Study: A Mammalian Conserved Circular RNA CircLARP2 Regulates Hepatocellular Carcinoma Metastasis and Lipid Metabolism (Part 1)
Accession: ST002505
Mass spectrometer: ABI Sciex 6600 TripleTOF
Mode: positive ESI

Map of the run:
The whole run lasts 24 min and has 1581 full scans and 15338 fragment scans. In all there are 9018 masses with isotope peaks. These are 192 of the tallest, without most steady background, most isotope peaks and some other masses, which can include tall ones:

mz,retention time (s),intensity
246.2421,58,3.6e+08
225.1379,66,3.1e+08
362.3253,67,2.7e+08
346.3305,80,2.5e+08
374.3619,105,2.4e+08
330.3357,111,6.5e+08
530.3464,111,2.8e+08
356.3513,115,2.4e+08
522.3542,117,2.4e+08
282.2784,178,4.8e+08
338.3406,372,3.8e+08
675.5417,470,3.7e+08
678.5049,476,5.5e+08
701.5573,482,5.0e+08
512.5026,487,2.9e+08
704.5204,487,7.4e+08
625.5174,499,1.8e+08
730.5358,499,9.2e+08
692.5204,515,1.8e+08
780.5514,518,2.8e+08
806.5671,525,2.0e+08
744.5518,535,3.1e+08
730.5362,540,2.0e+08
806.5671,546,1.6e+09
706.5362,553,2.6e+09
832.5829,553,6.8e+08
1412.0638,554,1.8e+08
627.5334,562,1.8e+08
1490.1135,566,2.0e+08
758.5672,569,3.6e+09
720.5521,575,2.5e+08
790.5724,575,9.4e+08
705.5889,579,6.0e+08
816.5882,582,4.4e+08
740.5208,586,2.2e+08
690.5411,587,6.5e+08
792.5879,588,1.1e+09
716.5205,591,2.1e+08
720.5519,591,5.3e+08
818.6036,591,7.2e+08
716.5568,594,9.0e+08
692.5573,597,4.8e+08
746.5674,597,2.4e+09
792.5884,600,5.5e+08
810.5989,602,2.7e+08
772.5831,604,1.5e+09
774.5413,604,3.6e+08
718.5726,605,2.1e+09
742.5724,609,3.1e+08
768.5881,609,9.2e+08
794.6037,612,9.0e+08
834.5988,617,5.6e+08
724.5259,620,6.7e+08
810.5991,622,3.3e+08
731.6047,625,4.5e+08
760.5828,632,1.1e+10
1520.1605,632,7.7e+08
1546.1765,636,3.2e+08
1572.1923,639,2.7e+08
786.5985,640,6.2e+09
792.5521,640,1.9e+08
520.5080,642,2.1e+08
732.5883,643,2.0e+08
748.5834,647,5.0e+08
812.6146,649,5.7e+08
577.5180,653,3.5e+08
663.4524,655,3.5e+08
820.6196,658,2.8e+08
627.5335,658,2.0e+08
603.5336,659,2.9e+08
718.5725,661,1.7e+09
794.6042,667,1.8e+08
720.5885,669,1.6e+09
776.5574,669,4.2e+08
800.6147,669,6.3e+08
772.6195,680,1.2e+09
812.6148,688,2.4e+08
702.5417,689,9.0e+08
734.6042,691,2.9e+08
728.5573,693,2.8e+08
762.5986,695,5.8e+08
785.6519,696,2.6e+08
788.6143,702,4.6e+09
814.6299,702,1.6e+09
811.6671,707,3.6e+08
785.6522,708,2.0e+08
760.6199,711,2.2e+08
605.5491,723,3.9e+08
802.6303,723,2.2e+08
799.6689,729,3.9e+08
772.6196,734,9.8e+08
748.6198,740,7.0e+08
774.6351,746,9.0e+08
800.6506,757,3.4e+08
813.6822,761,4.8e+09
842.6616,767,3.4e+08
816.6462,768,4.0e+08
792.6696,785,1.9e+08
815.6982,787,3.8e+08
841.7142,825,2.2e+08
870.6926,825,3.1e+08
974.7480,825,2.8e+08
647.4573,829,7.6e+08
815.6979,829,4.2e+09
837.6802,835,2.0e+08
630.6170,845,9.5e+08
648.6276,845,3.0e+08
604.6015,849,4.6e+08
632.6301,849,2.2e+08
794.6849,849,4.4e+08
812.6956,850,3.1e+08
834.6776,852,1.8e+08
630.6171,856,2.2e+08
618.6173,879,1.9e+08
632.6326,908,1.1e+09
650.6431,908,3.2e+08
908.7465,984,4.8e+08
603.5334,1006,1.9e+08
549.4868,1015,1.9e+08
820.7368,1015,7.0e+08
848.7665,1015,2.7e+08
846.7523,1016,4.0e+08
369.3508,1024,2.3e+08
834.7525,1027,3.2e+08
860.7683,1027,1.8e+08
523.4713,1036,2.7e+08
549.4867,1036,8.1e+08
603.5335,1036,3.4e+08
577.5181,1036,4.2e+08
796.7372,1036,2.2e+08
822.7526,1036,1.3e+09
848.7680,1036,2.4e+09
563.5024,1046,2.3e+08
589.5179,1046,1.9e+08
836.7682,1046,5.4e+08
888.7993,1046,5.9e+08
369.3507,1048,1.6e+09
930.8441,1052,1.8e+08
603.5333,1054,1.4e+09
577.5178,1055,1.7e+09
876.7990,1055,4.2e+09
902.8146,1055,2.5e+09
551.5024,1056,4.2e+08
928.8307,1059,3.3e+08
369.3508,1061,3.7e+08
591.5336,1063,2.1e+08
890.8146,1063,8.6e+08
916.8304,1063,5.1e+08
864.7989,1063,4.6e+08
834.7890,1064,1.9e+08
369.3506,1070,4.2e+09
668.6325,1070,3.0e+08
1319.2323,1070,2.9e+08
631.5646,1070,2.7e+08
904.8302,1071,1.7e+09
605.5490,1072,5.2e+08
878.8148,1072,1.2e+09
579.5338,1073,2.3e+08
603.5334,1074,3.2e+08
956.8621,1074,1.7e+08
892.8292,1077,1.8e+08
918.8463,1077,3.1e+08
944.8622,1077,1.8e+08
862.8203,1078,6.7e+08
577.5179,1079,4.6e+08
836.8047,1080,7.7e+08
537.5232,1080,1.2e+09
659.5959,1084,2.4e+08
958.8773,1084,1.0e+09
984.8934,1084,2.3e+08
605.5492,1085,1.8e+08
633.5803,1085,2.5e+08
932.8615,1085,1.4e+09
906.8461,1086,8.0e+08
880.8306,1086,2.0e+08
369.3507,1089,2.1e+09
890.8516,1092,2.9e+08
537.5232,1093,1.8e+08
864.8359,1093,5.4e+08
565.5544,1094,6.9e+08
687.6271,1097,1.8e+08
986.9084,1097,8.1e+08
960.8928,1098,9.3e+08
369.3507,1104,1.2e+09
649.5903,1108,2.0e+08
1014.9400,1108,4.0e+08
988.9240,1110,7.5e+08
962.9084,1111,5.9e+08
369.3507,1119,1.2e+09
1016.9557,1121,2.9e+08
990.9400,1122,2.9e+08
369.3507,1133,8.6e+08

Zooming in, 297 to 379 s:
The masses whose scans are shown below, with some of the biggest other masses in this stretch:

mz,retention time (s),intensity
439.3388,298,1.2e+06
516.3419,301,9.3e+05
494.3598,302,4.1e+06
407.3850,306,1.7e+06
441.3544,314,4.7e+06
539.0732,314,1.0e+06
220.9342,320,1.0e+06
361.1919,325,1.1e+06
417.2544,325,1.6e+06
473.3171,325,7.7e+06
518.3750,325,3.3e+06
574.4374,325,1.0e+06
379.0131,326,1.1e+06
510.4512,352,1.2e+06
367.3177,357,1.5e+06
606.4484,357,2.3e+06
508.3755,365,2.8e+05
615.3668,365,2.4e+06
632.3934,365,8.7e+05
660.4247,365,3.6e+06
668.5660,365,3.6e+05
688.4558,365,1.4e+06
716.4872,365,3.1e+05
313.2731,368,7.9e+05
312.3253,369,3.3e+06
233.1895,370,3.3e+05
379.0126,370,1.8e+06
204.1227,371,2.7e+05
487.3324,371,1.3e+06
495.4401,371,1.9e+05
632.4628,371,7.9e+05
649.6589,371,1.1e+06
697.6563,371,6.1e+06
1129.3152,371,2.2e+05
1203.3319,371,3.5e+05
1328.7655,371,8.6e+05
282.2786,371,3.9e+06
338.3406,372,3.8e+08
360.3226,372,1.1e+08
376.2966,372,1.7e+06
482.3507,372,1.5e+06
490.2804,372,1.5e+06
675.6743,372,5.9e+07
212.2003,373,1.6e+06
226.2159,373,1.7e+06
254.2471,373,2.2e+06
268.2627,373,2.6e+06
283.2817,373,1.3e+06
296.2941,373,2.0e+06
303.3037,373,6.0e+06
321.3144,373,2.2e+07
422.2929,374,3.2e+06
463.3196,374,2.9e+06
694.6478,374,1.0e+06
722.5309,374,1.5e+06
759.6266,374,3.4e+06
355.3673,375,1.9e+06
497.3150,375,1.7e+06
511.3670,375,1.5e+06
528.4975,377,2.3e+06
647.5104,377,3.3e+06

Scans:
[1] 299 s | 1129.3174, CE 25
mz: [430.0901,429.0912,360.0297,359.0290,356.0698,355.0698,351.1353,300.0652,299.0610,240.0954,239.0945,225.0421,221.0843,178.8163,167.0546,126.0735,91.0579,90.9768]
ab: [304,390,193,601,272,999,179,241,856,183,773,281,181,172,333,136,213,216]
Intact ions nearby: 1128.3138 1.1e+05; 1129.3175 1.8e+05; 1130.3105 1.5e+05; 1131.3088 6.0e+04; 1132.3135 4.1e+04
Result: Reads as siloxane background ion.

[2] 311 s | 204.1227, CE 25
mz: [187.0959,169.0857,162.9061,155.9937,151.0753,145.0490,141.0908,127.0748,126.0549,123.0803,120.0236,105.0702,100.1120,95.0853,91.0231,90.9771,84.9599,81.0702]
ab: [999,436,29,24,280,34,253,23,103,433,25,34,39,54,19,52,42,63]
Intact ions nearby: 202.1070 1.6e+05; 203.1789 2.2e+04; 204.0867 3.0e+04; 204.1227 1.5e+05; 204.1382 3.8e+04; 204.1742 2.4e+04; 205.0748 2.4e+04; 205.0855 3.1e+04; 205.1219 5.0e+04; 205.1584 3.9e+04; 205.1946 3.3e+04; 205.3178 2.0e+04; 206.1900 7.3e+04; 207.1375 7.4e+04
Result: Likely formula C9H14O4 ([M+NH4]+, ion C9H18NO4+).
Peaks:
- 81.0702: C6H9+ (C3H9NO4 lost)
- 95.0853: C7H11+ (C2H7NO4 lost)
- 123.0803: C8H11O+
- 141.0908: C8H13O2+ (CH5NO2 lost)
- 151.0753: C9H11O2+ (2 H2O + NH3 lost)
- 169.0857: C9H13O3+ (H2O + NH3 lost)
- 187.0959: C9H15O4+ (NH3 lost)

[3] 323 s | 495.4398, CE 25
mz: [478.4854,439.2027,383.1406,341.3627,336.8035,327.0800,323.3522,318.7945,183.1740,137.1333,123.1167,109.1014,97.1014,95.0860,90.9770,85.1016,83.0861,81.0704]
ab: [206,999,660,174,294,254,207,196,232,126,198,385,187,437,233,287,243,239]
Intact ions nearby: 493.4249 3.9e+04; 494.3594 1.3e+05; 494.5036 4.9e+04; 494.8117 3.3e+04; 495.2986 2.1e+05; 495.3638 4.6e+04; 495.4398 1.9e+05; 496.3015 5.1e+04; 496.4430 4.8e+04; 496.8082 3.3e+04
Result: Ion formula probably C31H59O4+. This spectrum alone may not be enough to confirm it. The spectrum may be mixed.

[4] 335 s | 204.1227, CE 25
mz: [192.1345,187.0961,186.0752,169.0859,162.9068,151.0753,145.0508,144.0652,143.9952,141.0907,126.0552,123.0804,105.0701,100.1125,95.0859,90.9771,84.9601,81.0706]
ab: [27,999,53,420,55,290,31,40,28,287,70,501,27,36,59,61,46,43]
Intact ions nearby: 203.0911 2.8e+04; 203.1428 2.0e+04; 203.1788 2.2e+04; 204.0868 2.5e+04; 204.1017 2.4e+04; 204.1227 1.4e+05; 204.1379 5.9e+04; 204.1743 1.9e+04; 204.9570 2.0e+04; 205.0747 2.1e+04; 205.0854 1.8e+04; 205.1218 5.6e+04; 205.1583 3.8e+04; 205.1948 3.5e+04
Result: Ion formula C9H18NO4+; adduct and structure open.
Peaks:
- 81.0706: C6H9+ (C3H9NO4 lost)
- 95.0859: C7H11+ (C2H7NO4 lost)
- 123.0804: C8H11O+
- 141.0907: C8H13O2+ (CH5NO2 lost)
- 151.0753: C9H11O2+ (2 H2O + NH3 lost)
- 169.0859: C9H13O3+ (H2O + NH3 lost)
- 187.0961: C9H15O4+ (NH3 lost)

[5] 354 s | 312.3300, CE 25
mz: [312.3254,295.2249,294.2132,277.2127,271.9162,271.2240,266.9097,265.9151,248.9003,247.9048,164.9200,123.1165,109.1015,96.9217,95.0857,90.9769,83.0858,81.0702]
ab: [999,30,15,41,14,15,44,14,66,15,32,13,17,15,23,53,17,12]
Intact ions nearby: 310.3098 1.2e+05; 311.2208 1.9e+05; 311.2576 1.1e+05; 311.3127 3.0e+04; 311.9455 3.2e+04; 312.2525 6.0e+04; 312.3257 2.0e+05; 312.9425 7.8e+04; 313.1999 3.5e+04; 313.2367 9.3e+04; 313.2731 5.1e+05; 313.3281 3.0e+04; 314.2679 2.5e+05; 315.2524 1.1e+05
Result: By mass alone: 109.1015 C8H13+, 95.0857 C7H11+, 83.0858 C6H11+, 81.0702 C6H9+.

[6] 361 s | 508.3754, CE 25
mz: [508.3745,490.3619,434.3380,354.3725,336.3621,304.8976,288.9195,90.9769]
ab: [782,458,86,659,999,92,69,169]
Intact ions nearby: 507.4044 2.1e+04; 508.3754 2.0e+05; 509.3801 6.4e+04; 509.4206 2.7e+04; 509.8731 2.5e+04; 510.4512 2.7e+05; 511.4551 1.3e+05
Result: Ion formula probably C26H55NO6P+.
Peaks:
- 336.3621: C23H46N+ (C3H9O6P lost)
- 354.3725: C23H48NO+ (C3H7O5P lost)
- 508.3745: C26H55NO6P+ (precursor)

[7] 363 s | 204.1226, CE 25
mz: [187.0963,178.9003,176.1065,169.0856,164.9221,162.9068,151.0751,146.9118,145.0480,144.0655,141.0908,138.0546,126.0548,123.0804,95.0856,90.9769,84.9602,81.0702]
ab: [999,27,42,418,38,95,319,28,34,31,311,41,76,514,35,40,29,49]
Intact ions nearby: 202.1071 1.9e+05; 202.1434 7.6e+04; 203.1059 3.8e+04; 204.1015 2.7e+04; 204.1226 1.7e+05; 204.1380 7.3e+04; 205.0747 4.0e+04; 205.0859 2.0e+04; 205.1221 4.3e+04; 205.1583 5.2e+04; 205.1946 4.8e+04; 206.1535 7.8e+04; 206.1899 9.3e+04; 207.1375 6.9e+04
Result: Ion formula C9H18NO4+; adduct and structure open.
Peaks:
- 81.0702: C6H9+ (C3H9NO4 lost)
- 123.0804: C8H11O+
- 141.0908: C8H13O2+ (CH5NO2 lost)
- 151.0751: C9H11O2+ (2 H2O + NH3 lost)
- 169.0856: C9H13O3+ (H2O + NH3 lost)
- 187.0963: C9H15O4+ (NH3 lost)

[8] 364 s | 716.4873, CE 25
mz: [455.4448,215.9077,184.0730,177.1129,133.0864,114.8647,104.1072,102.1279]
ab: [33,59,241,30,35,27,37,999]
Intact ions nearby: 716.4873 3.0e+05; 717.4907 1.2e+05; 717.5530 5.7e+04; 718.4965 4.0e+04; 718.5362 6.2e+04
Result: Formula candidates: C45H66NO6+ 0.66. By mass alone: 102.1279 C6H16N+.

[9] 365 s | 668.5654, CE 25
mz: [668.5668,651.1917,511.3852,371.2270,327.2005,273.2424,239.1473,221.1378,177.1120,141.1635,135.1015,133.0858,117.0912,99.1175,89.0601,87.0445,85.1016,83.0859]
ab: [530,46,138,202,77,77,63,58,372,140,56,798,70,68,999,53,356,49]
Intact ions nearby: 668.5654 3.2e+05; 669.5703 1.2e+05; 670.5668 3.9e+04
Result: Likely formula C36H74O9 ([M+NH4]+, ion C36H78NO9+). Likely class: Organooxygen compounds.
Peaks:
- 83.0859: C6H11+
- 85.1016: C6H13+
- 87.0445: C4H7O2+
- 99.1175: C7H15+
- 117.0912: C6H13O2+
- 135.1015: C6H15O3+
- 141.1635: C10H21+
- 273.2424: C16H33O3+
- 371.2270: C16H35O9+
- 511.3852: C26H55O9+ (C10H23N lost)
- 668.5668: C36H78NO9+ (precursor)
Candidates for C36H74O9 [M+NH4]+, with the chance of each:
- CCCCCCCCCCOCCOCCOCCOCCOCCOCCOCCOCCOCCCCCCCCCC, p=0.26
- CCCCCCCCCCCCCCCCCCCCOCCOCCOCCOCCOCCOCCOCCOCCO (in silico), p=0.07
- not listed, p=0.67

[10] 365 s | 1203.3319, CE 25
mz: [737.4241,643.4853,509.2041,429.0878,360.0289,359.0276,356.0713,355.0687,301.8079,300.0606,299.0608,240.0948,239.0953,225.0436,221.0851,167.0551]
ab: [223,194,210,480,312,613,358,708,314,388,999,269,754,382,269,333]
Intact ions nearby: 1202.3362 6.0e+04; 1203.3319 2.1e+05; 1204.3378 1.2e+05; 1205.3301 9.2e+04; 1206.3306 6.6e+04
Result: Reads as siloxane background ion.

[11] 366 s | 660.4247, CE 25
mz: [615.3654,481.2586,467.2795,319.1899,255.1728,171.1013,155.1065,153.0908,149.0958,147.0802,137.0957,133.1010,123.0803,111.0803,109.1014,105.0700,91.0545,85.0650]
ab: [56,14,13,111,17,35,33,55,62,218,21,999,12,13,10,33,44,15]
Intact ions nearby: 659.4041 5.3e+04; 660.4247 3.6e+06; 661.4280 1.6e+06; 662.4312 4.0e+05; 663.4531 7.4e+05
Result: Formula candidates: C41H58NO6+ 0.73. If C41H58NO6+: assigned ions: 319.1899 C19H27O4+, 153.0908 C9H13O2+, 149.0958 C10H13O+, 147.0802 C10H11O+, 133.1010 C10H13+, 91.0545 C7H7+.

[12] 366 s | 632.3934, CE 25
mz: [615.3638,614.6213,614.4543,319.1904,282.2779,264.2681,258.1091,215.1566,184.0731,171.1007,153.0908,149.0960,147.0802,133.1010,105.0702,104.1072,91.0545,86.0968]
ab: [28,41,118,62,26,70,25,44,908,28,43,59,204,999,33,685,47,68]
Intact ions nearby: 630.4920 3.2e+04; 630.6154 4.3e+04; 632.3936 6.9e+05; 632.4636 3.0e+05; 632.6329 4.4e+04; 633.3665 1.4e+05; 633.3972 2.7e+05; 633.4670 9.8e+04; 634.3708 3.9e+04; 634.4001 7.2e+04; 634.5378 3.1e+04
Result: Formula candidates: C39H54NO6+ 0.79. If C39H54NO6+: fragments: 319.1904 C19H27O4+, 264.2681 C18H34N+, 153.0908 C9H13O2+, 149.0960 C10H13O+, 147.0802 C10H11O+, 133.1010 C10H13+, 91.0545 C7H7+.

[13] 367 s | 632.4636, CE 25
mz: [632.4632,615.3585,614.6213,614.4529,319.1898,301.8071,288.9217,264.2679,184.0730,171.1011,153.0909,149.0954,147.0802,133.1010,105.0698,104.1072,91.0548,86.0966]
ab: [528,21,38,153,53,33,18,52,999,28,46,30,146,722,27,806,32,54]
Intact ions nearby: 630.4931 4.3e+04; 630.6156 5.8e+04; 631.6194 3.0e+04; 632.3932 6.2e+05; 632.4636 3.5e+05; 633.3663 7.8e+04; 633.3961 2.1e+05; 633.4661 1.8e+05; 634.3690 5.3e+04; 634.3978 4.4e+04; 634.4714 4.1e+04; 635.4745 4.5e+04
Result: A weak lead: LPC 26:2, C34H66NO7P, [M+H]+. The spectrum may be mixed.
Peaks:
- 86.0966: C5H12N+
- 104.1072: C5H14NO+
- 133.1010: C10H13+
- 147.0802: C10H11O+
- 153.0909: C9H13O2+
- 184.0730: C5H15NO4P+
- 264.2679: C18H34N+
- 319.1898: C19H27O4+
- 614.4529: C34H65NO6P+ (H2O lost)
- 632.4632: C34H67NO7P+ (precursor)

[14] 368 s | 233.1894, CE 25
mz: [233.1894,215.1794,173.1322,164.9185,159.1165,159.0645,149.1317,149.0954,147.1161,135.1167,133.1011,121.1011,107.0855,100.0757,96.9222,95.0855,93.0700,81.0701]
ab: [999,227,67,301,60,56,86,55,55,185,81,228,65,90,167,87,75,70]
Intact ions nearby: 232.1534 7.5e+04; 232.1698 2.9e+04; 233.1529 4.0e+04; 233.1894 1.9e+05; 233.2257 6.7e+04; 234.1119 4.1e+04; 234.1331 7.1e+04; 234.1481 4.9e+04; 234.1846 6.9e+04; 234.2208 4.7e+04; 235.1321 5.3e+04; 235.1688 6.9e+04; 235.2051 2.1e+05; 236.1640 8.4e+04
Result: Ion formula C16H25O+; adduct and structure open.
Peaks:
- 81.0701: C6H9+ (C10H16O lost)
- 93.0700: C7H9+ (C9H16O lost)
- 95.0855: C7H11+ (C9H14O lost)
- 107.0855: C8H11+ (C8H14O lost)
- 121.1011: C9H13+ (C7H12O lost)
- 133.1011: C10H13+ (C6H12O lost)
- 135.1167: C10H15+ (C6H10O lost)
- 147.1161: C11H15+ (C5H10O lost)
- 149.0954: C10H13O+ (C6H12 lost)
- 149.1317: C11H17+ (C5H8O lost)
- 159.1165: C12H15+ (C4H10O lost)
- 173.1322: C13H17+ (C3H8O lost)
- 215.1794: C16H23+ (H2O lost)
- 233.1894: C16H25O+ (precursor)

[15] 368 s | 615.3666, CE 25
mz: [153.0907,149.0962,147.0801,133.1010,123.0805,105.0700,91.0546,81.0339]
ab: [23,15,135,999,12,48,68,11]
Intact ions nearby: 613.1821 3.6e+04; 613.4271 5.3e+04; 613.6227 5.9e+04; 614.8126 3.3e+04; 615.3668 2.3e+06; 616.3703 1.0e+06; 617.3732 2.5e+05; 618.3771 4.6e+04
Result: Formula candidates: C39H51O6+ 0.84. The first would be C39H50O6 as [M+H]+. If C39H51O6+: assigned ions: 147.0801 C10H11O+, 133.1010 C10H13+, 105.0700 C8H9+, 91.0546 C7H7+.

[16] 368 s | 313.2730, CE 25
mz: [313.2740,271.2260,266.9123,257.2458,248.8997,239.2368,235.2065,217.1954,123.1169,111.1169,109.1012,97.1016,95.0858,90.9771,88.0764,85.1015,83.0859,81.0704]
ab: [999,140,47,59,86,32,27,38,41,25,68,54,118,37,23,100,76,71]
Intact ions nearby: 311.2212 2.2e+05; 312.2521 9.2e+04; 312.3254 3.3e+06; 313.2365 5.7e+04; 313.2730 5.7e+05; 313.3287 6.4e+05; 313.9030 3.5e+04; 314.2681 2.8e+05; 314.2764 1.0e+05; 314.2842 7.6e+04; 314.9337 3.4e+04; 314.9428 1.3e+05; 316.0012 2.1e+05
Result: Ion formula C19H37O3+; adduct and structure open. The spectrum may be mixed.
Peaks:
- 81.0704: C6H9+
- 83.0859: C6H11+
- 85.1015: C6H13+
- 95.0858: C7H11+
- 97.1016: C7H13+
- 109.1012: C8H13+
- 111.1169: C8H15+
- 123.1169: C9H15+ (C10H22O3 lost)
- 217.1954: C16H25+
- 235.2065: C16H27O+
- 239.2368: C16H31O+ (C3H6O2 lost)
- 313.2740: C19H37O3+ (precursor)

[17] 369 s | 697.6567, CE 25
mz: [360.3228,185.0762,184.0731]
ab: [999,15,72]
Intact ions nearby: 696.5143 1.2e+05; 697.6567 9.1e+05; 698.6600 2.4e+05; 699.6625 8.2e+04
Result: Ion formula C44H86N2NaO2+; adduct and structure open. This ion alone may not settle the call.

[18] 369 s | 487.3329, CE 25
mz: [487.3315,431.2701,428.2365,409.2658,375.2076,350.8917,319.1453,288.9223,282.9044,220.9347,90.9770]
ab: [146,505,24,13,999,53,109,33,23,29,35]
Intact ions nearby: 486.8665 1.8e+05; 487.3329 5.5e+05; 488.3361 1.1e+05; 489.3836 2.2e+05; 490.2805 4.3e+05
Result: Likely formula C30H47O3P ([M+H]+, ion C30H48O3P+). Likely class: Benzene and substituted derivatives.
Peaks:
- 319.1453: C18H24O3P+ (C12H24 lost)
- 375.2076: C22H32O3P+ (C8H16 lost)
- 431.2701: C26H40O3P+ (C4H8 lost)
- 487.3315: C30H48O3P+ (precursor)
Candidates for C30H47O3P [M+H]+, with the chance of each:
- CCP(=O)(Oc1ccc(C(C)(C)C)cc1C(C)(C)C)Oc1ccc(C(C)(C)C)cc1C(C)(C)C (in silico), p=0.08
- bis(2,4-ditert-butyl-6-methylphenyl) hydrogen phosphite, Cc1cc(C(C)(C)C)cc(C(C)(C)C)c1OP(O)Oc1c(C)cc(C(C)(C)C)cc1C(C)(C)C, p=0.06
- bis(2,4-ditert-butylphenyl) ethyl phosphite, CCOP(Oc1ccc(C(C)(C)C)cc1C(C)(C)C)Oc1ccc(C(C)(C)C)cc1C(C)(C)C, p=0.04
- bis(2,6-ditert-butyl-4-methylphenyl) hydrogen phosphite, Cc1cc(C(C)(C)C)c(OP(O)Oc2c(C(C)(C)C)cc(C)cc2C(C)(C)C)c(C(C)(C)C)c1, p=0.04
- not listed, p=0.78

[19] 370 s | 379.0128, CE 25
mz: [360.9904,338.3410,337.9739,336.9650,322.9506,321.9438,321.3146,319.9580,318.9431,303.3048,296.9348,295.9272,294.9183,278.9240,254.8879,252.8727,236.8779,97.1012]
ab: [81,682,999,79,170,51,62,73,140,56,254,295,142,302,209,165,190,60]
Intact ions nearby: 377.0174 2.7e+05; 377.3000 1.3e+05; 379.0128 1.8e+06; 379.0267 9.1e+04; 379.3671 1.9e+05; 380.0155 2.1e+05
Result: Reads as inorganic or metal-containing ion.

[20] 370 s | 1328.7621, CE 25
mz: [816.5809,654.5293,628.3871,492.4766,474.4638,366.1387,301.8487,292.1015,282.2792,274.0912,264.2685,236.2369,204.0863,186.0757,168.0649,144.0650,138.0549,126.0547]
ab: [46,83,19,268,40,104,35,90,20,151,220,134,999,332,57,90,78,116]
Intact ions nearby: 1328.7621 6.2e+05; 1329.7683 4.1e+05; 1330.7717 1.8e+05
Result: Likely formula C63H113N3O26 ([M+H]+, ion C63H114N3O26+).
Peaks:
- 126.0547: C6H8NO2+
- 138.0549: C7H8NO2+
- 144.0650: C6H10NO3+
- 168.0649: C8H10NO3+
- 186.0757: C8H12NO4+
- 204.0863: C8H14NO5+
- 236.2369: C16H30N+
- 264.2685: C18H34N+
- 366.1387: C14H24NO10+
- 474.4638: C27H60N3O3+
- 492.4766: C32H62NO2+
- 816.5809: C39H82N3O14+
Candidates for C63H113N3O26 [M+H]+, with the chance of each:
- GM2 d18:1/14:0, CCCCCCCCCCCCCC=CC(O)C(COC1OC(CO)C(OC2OC(CO)C(OC3OC(CO)C(O)C(O)C3NC(C)=O)C(OC3(C(=O)O)CC(O)C(NC(C)=O)C(C(O)C(O)CO)O3)C2O)C(O)C1O)NC(=O)CCCCCCCCCCCCC, p=0.12
- CCCCCCCCCCCC=CC(O)C(COC1OC(CO)C(OC2OC(CO)C(OC3OC(CO)C(O)C(O)C3NC(C)=O)C(OC3(C(=O)O)CC(O)C(NC(C)=O)C(C(O)C(O)CO)O3)C2O)C(O)C1O)NC(=O)CCCCCCCCCCCCCCC (in silico), p=0.07
- not listed, p=0.81

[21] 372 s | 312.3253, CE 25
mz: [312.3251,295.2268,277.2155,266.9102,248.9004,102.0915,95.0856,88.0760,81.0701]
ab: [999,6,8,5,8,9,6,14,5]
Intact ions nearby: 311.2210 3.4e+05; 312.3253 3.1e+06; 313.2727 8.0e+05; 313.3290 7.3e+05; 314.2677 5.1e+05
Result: Ion formula probably C20H42NO+. A better scan would help confirm this.
Peaks:
- 81.0701: C6H9+
- 88.0760: C4H10NO+
- 95.0856: C7H11+
- 102.0915: C5H12NO+
- 312.3251: C20H42NO+ (precursor)
Candidates for C20H41NO [M+H]+, with the chance of each:
- 4-hexadecylmorpholine, CCCCCCCCCCCCCCCCN1CCOCC1, p=0.29
- Icosanamide, CCCCCCCCCCCCCCCCCCCC(N)=O, p=0.12
- not listed, p=0.59

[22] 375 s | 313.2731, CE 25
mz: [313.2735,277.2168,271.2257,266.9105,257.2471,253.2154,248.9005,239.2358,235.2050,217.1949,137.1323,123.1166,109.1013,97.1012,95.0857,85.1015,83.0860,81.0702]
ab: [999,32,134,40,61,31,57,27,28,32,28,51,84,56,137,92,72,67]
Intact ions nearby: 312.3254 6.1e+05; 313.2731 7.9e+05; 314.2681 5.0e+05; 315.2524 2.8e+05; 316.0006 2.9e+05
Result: Likely the lipid MG 16:0 (C19H38O4, [M+H-H2O]+).
Peaks:
- 81.0702: C6H9+
- 83.0860: C6H11+
- 85.1015: C6H13+
- 95.0857: C7H11+
- 97.1012: C7H13+
- 109.1013: C8H13+
- 123.1166: C9H15+ (C10H22O3 lost)
- 137.1323: C10H17+ (C9H20O3 lost)
- 217.1949: C16H25+
- 235.2050: C16H27O+
- 257.2471: C16H33O2+ (C3H4O lost)
- 313.2735: C19H37O3+ (precursor)

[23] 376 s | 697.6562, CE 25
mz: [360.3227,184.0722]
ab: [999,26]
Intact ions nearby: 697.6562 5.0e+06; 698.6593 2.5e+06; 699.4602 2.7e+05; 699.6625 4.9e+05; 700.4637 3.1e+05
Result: Ion formula C44H86N2NaO2+; adduct and structure open. This ion alone may not settle the call.

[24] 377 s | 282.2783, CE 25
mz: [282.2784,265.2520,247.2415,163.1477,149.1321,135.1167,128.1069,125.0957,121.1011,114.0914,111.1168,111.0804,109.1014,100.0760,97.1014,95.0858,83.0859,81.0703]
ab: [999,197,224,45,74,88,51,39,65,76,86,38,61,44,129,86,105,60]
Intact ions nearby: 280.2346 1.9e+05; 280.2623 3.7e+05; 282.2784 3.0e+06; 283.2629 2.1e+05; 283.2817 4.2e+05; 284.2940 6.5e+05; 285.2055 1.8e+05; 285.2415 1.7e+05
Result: A weak lead: FA 18:1 amide, C18H35NO, [M+H]+.
Peaks:
- 81.0703: C6H9+
- 83.0859: C6H11+ (C12H25NO lost)
- 95.0858: C7H11+ (C11H25NO lost)
- 97.1014: C7H13+ (C11H23NO lost)
- 100.0760: C5H10NO+ (C13H26 lost)
- 109.1014: C8H13+ (C10H23NO lost)
- 111.0804: C7H11O+ (C11H25N lost)
- 111.1168: C8H15+ (C10H21NO lost)
- 114.0914: C6H12NO+ (C12H24 lost)
- 121.1011: C9H13+
- 125.0957: C8H13O+ (C10H23N lost)
- 128.1069: C7H14NO+ (C11H22 lost)
- 135.1167: C10H15+
- 149.1321: C11H17+
- 247.2415: C18H31+ (H2O + NH3 lost)
- 265.2520: C18H33O+ (NH3 lost)
- 282.2784: C18H36NO+ (precursor)

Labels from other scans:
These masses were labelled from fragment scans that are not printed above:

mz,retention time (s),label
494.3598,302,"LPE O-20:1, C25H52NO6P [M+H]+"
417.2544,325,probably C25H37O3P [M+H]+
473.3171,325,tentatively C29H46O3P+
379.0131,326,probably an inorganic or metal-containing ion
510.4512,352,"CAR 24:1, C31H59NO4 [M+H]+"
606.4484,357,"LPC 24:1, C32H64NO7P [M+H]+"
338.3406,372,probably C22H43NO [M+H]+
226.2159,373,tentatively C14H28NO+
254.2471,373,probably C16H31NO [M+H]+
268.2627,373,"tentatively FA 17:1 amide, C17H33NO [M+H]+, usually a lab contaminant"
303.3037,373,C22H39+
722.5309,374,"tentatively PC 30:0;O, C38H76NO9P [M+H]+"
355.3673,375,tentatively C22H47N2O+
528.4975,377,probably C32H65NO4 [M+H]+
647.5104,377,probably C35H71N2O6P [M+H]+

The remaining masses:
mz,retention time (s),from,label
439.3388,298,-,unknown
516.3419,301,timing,probably [M+Na]+ of the molecule that gives 494.3598 (LPE O-20:1)
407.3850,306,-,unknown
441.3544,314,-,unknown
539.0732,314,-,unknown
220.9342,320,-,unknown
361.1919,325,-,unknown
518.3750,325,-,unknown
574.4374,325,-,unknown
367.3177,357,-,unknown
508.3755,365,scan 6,tentatively C26H55NO6P+
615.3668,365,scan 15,unknown
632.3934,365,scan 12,unknown
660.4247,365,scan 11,unknown
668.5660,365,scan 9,probably C36H74O9 [M+NH4]+
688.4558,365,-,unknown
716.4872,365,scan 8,unknown
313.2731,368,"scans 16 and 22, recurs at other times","likely MG 16:0, C19H38O4 [M+H-H2O]+ (perhaps background, or a peak's tail)"
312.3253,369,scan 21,tentatively C20H42NO+
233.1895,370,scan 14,C16H25O+
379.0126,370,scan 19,probably an inorganic or metal-containing ion
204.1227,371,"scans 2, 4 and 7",probably C9H14O4 [M+NH4]+
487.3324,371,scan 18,probably C30H47O3P [M+H]+
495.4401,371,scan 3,tentatively C31H59O4+ (the spectrum may be mixed)
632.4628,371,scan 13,"tentatively LPC 26:2, C34H66NO7P [M+H]+ (the spectrum may be mixed)"
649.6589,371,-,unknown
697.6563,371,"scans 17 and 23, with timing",probably [2M+Na]+ of the molecule that gives 338.3406 (C22H43NO)
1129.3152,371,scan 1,probably a siloxane background ion
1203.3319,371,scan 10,probably a siloxane background ion
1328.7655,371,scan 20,probably C63H113N3O26 [M+H]+
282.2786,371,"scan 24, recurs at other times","tentatively FA 18:1 amide, C18H35NO [M+H]+, usually a lab contaminant (perhaps background, or a peak's tail)"
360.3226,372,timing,probably [M+Na]+ of the molecule that gives 338.3406 (C22H43NO)
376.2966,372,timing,probably [M+K]+ of the molecule that gives 338.3406 (C22H43NO)
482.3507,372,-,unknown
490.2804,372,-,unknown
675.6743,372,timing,probably [2M+H]+ of the molecule that gives 338.3406 (C22H43NO)
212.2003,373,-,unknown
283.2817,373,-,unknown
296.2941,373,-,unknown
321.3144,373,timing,probably [M+H-NH3]+ of the molecule that gives 338.3406 (C22H43NO)
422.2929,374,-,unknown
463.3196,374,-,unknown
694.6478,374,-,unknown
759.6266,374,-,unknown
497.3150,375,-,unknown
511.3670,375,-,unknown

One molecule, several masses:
- At 302 s, 2 masses probably come from one molecule, LPE O-20:1 (C25H52NO6P): 494.3598 [M+H]+ and 516.3419 [M+Na]+.
- At 372 s, 6 masses probably come from one molecule, C22H43NO: 338.3406 [M+H]+, 360.3226 [M+Na]+, 376.2966 [M+K]+, 675.6743 [2M+H]+, 697.6563 [2M+Na]+ and 321.3144 [M+H-NH3]+.